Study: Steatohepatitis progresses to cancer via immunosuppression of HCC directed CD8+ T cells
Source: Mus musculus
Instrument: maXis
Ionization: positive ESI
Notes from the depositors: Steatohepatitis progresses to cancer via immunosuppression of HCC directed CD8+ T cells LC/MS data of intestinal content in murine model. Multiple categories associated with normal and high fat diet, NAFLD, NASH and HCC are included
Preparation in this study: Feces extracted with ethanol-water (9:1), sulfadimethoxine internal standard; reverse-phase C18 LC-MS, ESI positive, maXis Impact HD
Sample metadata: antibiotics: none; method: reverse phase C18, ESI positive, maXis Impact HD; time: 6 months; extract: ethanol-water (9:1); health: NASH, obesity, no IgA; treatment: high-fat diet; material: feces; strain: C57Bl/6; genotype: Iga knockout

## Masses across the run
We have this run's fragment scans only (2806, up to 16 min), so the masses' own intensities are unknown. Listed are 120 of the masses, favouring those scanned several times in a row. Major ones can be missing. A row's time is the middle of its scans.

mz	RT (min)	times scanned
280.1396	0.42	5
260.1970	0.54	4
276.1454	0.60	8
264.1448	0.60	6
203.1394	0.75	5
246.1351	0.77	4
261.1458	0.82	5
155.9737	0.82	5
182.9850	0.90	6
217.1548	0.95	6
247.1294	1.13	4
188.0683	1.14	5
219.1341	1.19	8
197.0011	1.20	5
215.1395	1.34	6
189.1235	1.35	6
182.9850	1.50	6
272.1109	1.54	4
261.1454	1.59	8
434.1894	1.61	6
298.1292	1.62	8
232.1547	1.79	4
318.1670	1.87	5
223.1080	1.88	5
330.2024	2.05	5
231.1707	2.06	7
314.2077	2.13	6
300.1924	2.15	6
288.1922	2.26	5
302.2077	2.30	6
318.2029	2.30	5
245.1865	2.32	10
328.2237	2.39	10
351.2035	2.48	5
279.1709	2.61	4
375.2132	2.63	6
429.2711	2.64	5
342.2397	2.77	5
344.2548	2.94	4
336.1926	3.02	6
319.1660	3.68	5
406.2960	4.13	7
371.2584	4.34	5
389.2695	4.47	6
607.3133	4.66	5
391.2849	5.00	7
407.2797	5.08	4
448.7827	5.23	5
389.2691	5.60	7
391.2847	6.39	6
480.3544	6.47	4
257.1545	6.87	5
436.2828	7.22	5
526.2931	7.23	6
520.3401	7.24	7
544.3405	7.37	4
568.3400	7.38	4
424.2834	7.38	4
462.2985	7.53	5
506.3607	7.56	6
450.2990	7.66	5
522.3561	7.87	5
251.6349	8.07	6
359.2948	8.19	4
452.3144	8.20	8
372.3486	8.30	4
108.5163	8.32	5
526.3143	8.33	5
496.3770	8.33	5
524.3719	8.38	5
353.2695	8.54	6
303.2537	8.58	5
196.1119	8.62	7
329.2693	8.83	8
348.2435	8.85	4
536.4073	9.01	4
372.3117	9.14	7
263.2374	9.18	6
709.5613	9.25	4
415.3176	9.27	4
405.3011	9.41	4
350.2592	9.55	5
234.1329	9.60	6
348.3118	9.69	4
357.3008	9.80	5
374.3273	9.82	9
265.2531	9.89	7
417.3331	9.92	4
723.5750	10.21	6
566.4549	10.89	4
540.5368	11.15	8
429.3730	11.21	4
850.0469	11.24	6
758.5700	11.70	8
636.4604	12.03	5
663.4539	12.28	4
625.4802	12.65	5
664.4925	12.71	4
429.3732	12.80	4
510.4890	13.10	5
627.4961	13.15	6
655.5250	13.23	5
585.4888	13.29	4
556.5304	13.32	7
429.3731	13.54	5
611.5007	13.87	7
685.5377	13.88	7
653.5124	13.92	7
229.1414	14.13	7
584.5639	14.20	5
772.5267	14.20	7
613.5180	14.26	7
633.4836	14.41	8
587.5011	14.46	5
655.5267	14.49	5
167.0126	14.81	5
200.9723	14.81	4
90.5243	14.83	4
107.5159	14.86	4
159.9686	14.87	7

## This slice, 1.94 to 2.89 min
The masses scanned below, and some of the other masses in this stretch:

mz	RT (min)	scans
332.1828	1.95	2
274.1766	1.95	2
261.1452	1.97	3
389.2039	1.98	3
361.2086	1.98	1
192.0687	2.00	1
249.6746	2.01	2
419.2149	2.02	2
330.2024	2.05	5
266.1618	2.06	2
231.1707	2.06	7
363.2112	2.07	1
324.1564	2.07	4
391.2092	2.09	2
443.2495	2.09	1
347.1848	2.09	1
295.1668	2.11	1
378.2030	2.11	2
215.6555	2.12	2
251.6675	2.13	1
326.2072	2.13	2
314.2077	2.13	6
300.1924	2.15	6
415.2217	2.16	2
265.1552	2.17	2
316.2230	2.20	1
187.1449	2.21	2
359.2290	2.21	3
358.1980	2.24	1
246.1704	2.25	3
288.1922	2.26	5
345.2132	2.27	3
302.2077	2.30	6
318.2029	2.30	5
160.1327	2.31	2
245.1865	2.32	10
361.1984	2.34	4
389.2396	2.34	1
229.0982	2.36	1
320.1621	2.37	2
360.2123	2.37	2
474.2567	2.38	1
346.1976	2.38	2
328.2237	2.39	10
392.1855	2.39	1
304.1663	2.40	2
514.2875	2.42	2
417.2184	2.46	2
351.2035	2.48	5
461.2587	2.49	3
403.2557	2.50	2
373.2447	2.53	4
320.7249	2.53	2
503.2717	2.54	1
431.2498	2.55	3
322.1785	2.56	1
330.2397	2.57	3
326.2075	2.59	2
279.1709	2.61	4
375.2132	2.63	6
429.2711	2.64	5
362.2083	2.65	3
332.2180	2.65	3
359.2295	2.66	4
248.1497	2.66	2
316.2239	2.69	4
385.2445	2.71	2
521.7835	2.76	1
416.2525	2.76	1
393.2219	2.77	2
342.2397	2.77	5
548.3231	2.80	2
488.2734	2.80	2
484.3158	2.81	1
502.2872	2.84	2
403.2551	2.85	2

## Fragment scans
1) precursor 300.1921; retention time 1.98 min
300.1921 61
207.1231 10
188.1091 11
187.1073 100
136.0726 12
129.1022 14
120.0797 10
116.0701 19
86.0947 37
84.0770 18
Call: Likely formula C14H25N3O4 ([M+H]+, ion C14H26N3O4+). (p = 0.92).
Annotated peaks: 116.0701: C5H10NO2+; 120.0797: C8H10N+; 129.1022: C6H13N2O+; 187.1073: C8H15N2O3+; 300.1921: precursor
Candidates for C14H25N3O4 [M+H]+, with the chance of each: Ile-Pro-Ala, CCC(C)C(N)C(=O)N1CCCC1C(=O)NC(C)C(=O)O, p=0.14; Leu-Pro-Ala, CC(C)CC(N)C(=O)N1CCCC1C(=O)NC(C)C(=O)O, p=0.10; none of these, p=0.76

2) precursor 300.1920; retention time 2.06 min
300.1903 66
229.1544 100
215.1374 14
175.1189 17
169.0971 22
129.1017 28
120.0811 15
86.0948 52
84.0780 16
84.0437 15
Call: Likely formula C14H25N3O4 ([M+H]+, ion C14H26N3O4+). (p = 0.93).
Annotated peaks: 84.0437: C4H6NO+; 120.0811: C8H10N+; 129.1017: C6H13N2O+; 169.0971: C8H13N2O2+; 215.1374: C10H19N2O3+ (C4H7NO lost); 229.1544: C11H21N2O3+ (C3H5NO lost); 300.1903: precursor
Candidates for C14H25N3O4 [M+H]+, with the chance of each: Ala-Pro-Ile, CCC(C)C(NC(=O)C1CCCN1C(=O)C(C)N)C(=O)O, p=0.14; Ala-Pro-Leu, CC(C)CC(NC(=O)C1CCCN1C(=O)C(C)N)C(=O)O, p=0.07; none of these, p=0.79

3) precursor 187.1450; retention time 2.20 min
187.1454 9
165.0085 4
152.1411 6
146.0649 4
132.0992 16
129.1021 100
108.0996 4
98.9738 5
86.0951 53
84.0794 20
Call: Likely formula C9H18N2O2 ([M+H]+, ion C9H19N2O2+). A better scan would help confirm this. (p = 0.76).
Annotated peaks: 86.0951: C5H12N+; 129.1021: C6H13N2O+ (C3H6O lost); 187.1454: precursor

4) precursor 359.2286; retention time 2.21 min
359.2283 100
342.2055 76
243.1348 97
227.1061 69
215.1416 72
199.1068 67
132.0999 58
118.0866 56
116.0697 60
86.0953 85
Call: Likely formula C16H30N4O5 ([M+H]+, ion C16H31N4O5+). (p = 0.91).
Annotated peaks: 86.0953: C5H12N+; 116.0697: C5H10NO2+; 118.0866: C5H12NO2+; 199.1068: C9H15N2O3+; 243.1348: C14H17N3O+•; 359.2283: precursor

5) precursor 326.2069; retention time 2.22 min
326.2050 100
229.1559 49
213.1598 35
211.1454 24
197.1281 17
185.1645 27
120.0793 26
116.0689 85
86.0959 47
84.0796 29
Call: Likely formula C16H27N3O4 ([M+H]+, ion C16H28N3O4+). A better scan would help confirm this. (p = 0.84).
Annotated peaks: 84.0796: C5H10N+; 86.0959: C5H12N+; 185.1645: C10H21N2O+; 197.1281: C10H17N2O2+; 213.1598: C11H21N2O2+; 229.1559: C14H19N3+•; 326.2050: precursor
Candidates for C16H27N3O4 [M+H]+, with the chance of each: Pro-Pro-Ile, CCC(C)C(NC(=O)C1CCCN1C(=O)C1CCCN1)C(=O)O, p=0.07; Pro-Ile-Pro, CCC(C)C(NC(=O)C1CCCN1)C(=O)N1CCCC1C(=O)O, p=0.03; none of these, p=0.90

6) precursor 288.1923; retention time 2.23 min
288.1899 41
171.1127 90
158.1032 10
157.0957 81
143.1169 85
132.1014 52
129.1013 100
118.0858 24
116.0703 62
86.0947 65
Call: Likely formula C13H25N3O4 ([M+H]+, ion C13H26N3O4+). (p = 0.98).
Annotated peaks: 116.0703: C5H10NO2+; 118.0858: C5H12NO2+; 129.1013: C6H13N2O+; 132.1014: C6H14NO2+; 143.1169: C7H15N2O+; 157.0957: C7H13N2O2+; 171.1127: C8H15N2O2+; 288.1899: precursor
Candidates for C13H25N3O4 [M+H]+, with the chance of each: Gly-Val-Leu, CC(C)CC(NC(=O)C(NC(=O)CN)C(C)C)C(=O)O, p=0.16; Gly-Leu-Val, CC(C)CC(NC(=O)CN)C(=O)NC(C(=O)O)C(C)C, p=0.11; Gly-Val-Ile, CCC(C)C(NC(=O)C(NC(=O)CN)C(C)C)C(=O)O, p=0.09; Gly-Ile-Val, CCC(C)C(NC(=O)CN)C(=O)NC(C(=O)O)C(C)C, p=0.07; none of these, p=0.57

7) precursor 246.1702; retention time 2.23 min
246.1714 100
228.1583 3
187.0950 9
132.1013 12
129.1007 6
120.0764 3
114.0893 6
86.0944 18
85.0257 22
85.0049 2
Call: Precursor loses H2O to 228.1583, C3H9N to 187.0950. Low-mass fragments fit 132.1013 C6H14NO2+. No confident formula. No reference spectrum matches.

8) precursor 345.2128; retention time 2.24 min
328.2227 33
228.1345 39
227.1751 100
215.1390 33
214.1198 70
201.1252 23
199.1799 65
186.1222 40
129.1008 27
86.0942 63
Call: Likely formula C15H28N4O5 ([M+H]+, ion C15H29N4O5+). A better scan would help confirm this. (p = 0.91).
Annotated peaks: 129.1008: C6H13N2O+; 186.1222: C8H16N3O2+; 199.1799: C11H23N2O+; 201.1252: C12H15N3+•; 215.1390: C10H19N2O3+; 227.1751: C12H23N2O2+
Candidates for C15H28N4O5 [M+H]+, with the chance of each: Ile-Asn-Val, CCC(C)C(N)C(=O)NC(CC(N)=O)C(=O)NC(C(=O)O)C(C)C, p=0.13; Leu-Asn-Val, CC(C)CC(N)C(=O)NC(CC(N)=O)C(=O)NC(C(=O)O)C(C)C, p=0.08; none of these, p=0.79

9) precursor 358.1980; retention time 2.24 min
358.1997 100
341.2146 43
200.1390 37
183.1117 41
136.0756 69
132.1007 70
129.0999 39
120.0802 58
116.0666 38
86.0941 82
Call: Low-mass fragments fit 136.0756 C8H10NO+, 120.0802 C8H10N+. No confident formula. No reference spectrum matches.

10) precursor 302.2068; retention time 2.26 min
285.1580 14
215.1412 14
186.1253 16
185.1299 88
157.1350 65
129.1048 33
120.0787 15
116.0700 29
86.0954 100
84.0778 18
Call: Composition C14H28N3O4+; not identified further. A better scan would help confirm this.

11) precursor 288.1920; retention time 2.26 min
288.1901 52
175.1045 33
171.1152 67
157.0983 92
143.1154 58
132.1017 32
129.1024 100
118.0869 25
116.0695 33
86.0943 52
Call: Composition C13H26N3O4+; not identified further. A better scan would help confirm this.

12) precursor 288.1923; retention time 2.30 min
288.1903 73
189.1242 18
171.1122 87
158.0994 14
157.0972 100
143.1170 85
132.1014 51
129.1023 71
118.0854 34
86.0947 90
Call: Likely formula C13H25N3O4 ([M+H]+, ion C13H26N3O4+). (p = 0.97).
Annotated peaks: 118.0854: C5H12NO2+; 129.1023: C6H13N2O+; 132.1014: C6H14NO2+; 143.1170: C7H15N2O+; 157.0972: C7H13N2O2+; 171.1122: C8H15N2O2+; 288.1903: precursor
Candidates for C13H25N3O4 [M+H]+, with the chance of each: Gly-Val-Leu, CC(C)CC(NC(=O)C(NC(=O)CN)C(C)C)C(=O)O, p=0.16; Gly-Leu-Val, CC(C)CC(NC(=O)CN)C(=O)NC(C(=O)O)C(C)C, p=0.11; Gly-Val-Ile, CCC(C)C(NC(=O)C(NC(=O)CN)C(C)C)C(=O)O, p=0.09; Gly-Ile-Val, CCC(C)C(NC(=O)CN)C(=O)NC(C(=O)O)C(C)C, p=0.07; none of these, p=0.57

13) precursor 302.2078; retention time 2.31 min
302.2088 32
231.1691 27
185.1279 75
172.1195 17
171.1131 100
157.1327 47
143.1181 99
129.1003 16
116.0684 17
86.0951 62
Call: Likely formula C14H27N3O4 ([M+H]+, ion C14H28N3O4+). (p = 0.94).
Annotated peaks: 143.1181: C7H15N2O+; 157.1327: C8H17N2O+; 171.1131: C8H15N2O2+; 185.1279: C9H17N2O2+; 231.1691: C11H23N2O3+ (C3H5NO lost); 302.2088: precursor
Candidates for C14H27N3O4 [M+H]+, with the chance of each: Ala-Leu-Val, CC(C)CC(NC(=O)C(C)N)C(=O)NC(C(=O)O)C(C)C, p=0.17; Ala-Ile-Val, CCC(C)C(NC(=O)C(C)N)C(=O)NC(C(=O)O)C(C)C, p=0.09; Ala-Val-Leu, CC(C)CC(NC(=O)C(NC(=O)C(C)N)C(C)C)C(=O)O, p=0.03; none of these, p=0.71

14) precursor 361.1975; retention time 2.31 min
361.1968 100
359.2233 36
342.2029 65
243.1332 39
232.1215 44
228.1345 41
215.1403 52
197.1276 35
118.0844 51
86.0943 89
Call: No confident formula. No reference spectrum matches.

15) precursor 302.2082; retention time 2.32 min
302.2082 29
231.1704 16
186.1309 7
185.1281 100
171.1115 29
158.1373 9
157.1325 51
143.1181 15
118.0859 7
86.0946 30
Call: Likely formula C14H27N3O4 ([M+H]+, ion C14H28N3O4+). (p = 0.99).
Annotated peaks: 118.0859: C5H12NO2+; 143.1181: C7H15N2O+; 157.1325: C8H17N2O+; 171.1115: C8H15N2O2+; 185.1281: C9H17N2O2+; 231.1704: C11H23N2O3+ (C3H5NO lost); 302.2082: precursor
Candidates for C14H27N3O4 [M+H]+, with the chance of each: Ala-Leu-Val, CC(C)CC(NC(=O)C(C)N)C(=O)NC(C(=O)O)C(C)C, p=0.18; Ala-Ile-Val, CCC(C)C(NC(=O)C(C)N)C(=O)NC(C(=O)O)C(C)C, p=0.09; Ala-Val-Leu, CC(C)CC(NC(=O)C(NC(=O)C(C)N)C(C)C)C(=O)O, p=0.03; none of these, p=0.70

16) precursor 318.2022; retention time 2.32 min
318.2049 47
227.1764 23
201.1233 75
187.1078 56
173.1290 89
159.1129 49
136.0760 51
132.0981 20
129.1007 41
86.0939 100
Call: Composition C14H28N3O5+; not identified further. A better scan would help confirm this.

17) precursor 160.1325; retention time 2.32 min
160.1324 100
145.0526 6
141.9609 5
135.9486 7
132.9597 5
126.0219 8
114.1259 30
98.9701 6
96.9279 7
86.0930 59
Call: Composition C8H18NO2+; not identified further. A better scan would help confirm this.

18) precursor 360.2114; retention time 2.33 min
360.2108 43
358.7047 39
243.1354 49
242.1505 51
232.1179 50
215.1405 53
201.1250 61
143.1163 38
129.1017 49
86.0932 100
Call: Best ion formula, uncertain: C16H30N3O6+. A better scan would help confirm this.

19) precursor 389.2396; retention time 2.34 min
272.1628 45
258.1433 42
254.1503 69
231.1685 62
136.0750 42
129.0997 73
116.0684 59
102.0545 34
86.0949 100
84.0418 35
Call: Composition C17H33N4O6+; not identified further. A better scan would help confirm this.

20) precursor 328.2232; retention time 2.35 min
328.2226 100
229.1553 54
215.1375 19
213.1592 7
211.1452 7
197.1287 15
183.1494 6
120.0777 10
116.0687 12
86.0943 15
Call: Composition C16H30N3O4+; not identified further. A better scan would help confirm this.

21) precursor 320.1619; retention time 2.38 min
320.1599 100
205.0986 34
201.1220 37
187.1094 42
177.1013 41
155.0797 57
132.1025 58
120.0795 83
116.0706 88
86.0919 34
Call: Composition C16H22N3O4+; not identified further. A better scan would help confirm this.

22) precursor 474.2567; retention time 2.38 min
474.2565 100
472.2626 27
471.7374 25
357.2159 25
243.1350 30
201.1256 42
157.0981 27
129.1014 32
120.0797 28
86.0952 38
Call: Low-mass fragments fit 120.0797 C8H10N+. No confident formula. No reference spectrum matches.

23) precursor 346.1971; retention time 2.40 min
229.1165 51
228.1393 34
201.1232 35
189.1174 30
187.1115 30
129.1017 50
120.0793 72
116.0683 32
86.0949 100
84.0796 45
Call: Composition C15H28N3O6+; not identified further. A better scan would help confirm this.

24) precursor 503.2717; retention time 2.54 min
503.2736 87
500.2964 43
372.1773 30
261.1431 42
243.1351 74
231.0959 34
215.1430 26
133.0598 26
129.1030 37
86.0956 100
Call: Low-mass fragments fit 86.0956 C5H12N+. No confident formula. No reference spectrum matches.

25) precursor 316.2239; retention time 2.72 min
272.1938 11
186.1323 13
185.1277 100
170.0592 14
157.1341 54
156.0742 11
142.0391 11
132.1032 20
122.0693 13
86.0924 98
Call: Best ion formula, uncertain: C15H30N3O4+. A better scan would help confirm this.

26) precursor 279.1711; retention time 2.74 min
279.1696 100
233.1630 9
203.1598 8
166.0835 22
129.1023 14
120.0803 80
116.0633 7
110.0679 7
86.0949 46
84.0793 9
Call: [M+H]+ of C15H22N2O3; a weak lead is H-Leu-Phe-OH, CC(C)CC(N)C(=O)NC(Cc1ccccc1)C(=O)O or something close to it. (p = 0.56). Class: Carboxylic acids and derivatives.
Annotated peaks: 120.0803: C8H10N+; 129.1023: C6H13N2O+; 233.1630: C14H21N2O+ (CH2O2 lost); 279.1696: precursor
Candidates for C15H22N2O3 [M+H]+, with the chance of each: H-Leu-Phe-OH, CC(C)CC(N)C(=O)NC(Cc1ccccc1)C(=O)O, p=0.23; H-Ile-Phe, CCC(C)C(N)C(=O)NC(Cc1ccccc1)C(=O)O, p=0.06; none of these, p=0.71

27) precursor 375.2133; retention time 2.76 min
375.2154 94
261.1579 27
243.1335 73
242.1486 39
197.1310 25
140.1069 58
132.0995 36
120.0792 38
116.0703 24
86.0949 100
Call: Low-mass fragments fit 140.1069 C8H14NO+, 116.0703 C5H10NO2+. No confident formula. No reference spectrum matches.

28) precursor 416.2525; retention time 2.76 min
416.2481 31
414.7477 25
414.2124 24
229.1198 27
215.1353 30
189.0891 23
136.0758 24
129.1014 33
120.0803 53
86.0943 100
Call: Low-mass fragments fit 136.0758 C8H10NO+, 120.0803 C8H10N+. No confident formula. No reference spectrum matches.

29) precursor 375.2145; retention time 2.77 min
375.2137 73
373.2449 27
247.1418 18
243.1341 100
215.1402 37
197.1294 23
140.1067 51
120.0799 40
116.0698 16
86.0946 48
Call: Low-mass fragments fit 140.1067 C8H14NO+, 120.0799 C8H10N+, 116.0698 C5H10NO2+. No confident formula. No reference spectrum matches.

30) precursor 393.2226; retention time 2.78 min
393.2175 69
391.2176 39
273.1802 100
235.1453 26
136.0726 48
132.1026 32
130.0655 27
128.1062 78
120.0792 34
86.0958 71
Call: Low-mass fragments fit 86.0958 C5H12N+. No confident formula. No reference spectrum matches.

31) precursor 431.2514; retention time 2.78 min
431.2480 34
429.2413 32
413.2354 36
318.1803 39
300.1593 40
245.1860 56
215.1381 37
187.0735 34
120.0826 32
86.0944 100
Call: Composition C19H35N4O7+; not identified further. A better scan would help confirm this.

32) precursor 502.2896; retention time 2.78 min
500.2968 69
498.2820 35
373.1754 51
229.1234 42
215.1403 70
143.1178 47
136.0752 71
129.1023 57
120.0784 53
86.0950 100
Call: Low-mass fragments fit 143.1178 C7H15N2O+, 136.0752 C8H10NO+, 129.1023 C6H13N2O+. No confident formula. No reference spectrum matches.

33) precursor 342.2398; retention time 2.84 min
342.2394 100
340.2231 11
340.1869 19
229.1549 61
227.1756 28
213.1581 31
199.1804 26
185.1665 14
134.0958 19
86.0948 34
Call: Likely formula C17H31N3O4 ([M+H]+, ion C17H32N3O4+). A better scan would help confirm this. (p = 0.86).
Annotated peaks: 134.0958: C9H12N+; 199.1804: C11H23N2O+; 213.1581: C11H21N2O2+; 227.1756: C12H23N2O2+; 229.1549: C11H21N2O3+; 342.2394: precursor
Candidates for C17H31N3O4 [M+H]+, with the chance of each: diprotin A, CCC(C)C(N)C(=O)N1CCCC1C(=O)NC(C(=O)O)C(C)CC, p=0.19; Ile-Ile-Pro, CCC(C)C(N)C(=O)NC(C(=O)N1CCCC1C(=O)O)C(C)CC, p=0.05; Leu-Ile-Pro, CCC(C)C(NC(=O)C(N)CC(C)C)C(=O)N1CCCC1C(=O)O, p=0.04; CCC(C)C(N)C(=O)N1CCC(C(=O)NC(C(=O)O)C(C)C)CC1, p=0.04; Ile-Leu-Pro, CCC(C)C(N)C(=O)NC(CC(C)C)C(=O)N1CCCC1C(=O)O, p=0.04; none of these, p=0.64

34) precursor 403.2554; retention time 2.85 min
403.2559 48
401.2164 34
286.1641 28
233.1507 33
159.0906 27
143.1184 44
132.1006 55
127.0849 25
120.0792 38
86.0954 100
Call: Best ion formula, uncertain: C18H35N4O6+. (p = 0.53).
Annotated peaks: 86.0954: C5H12N+; 132.1006: C6H14NO2+; 159.0906: C10H11N2+; 286.1641: C14H24NO5+; 403.2559: precursor

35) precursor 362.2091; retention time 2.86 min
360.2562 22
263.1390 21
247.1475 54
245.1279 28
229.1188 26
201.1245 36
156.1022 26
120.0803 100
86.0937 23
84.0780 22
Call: Composition C19H28N3O4+; not identified further. A better scan would help confirm this.

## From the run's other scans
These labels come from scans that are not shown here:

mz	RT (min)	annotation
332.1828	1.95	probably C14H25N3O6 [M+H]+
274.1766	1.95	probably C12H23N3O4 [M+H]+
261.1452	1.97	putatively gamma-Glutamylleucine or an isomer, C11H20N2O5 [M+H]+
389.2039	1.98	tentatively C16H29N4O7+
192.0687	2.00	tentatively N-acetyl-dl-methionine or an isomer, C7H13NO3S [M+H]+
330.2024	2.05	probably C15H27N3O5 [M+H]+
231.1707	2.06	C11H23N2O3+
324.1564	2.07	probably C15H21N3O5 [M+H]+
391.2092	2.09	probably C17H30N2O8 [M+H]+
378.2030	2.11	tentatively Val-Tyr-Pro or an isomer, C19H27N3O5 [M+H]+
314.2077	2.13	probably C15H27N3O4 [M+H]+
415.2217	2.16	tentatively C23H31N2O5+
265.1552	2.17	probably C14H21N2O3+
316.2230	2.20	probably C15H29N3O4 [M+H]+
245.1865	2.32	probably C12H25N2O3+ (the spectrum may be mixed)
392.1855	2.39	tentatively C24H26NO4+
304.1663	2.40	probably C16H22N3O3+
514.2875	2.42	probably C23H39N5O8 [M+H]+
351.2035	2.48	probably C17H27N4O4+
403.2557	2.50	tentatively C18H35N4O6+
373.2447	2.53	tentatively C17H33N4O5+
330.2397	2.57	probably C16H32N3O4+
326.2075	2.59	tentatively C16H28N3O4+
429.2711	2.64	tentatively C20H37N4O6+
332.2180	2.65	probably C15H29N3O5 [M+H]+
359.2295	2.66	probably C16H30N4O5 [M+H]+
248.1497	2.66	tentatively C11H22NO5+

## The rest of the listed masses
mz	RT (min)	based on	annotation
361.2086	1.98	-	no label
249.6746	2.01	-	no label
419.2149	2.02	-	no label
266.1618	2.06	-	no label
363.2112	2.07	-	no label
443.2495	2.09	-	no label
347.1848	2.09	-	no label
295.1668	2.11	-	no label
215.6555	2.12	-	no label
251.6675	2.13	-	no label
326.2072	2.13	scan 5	probably C16H27N3O4 [M+H]+
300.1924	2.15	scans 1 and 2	probably C14H25N3O4 [M+H]+
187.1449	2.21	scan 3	probably C9H18N2O2 [M+H]+
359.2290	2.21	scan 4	probably C16H30N4O5 [M+H]+
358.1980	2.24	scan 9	no label
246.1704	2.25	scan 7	no label
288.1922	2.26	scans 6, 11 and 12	probably C13H25N3O4 [M+H]+
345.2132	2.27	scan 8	probably C15H28N4O5 [M+H]+
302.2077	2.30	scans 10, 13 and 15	probably C14H27N3O4 [M+H]+
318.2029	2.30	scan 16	probably C14H28N3O5+
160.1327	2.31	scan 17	probably C8H18NO2+
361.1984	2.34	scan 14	no label
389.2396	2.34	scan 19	probably C17H33N4O6+
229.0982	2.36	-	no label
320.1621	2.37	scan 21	probably C16H22N3O4+
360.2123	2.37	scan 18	tentatively C16H30N3O6+
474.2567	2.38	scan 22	no label
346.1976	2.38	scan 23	probably C15H28N3O6+
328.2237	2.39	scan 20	probably C16H30N3O4+
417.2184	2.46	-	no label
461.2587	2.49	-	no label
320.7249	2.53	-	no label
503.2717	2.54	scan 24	no label
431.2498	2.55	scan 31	probably C19H35N4O7+
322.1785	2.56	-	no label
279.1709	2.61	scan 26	tentatively H-Leu-Phe-OH or an isomer, C15H22N2O3 [M+H]+
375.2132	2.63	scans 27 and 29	no label
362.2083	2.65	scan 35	probably C19H28N3O4+
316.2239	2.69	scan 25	tentatively C15H30N3O4+
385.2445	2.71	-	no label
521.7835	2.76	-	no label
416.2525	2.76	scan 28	no label
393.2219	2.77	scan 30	no label
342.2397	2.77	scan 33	probably C17H31N3O4 [M+H]+
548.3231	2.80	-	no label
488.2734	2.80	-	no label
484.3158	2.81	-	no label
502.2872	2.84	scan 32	no label
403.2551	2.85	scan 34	tentatively C18H35N4O6+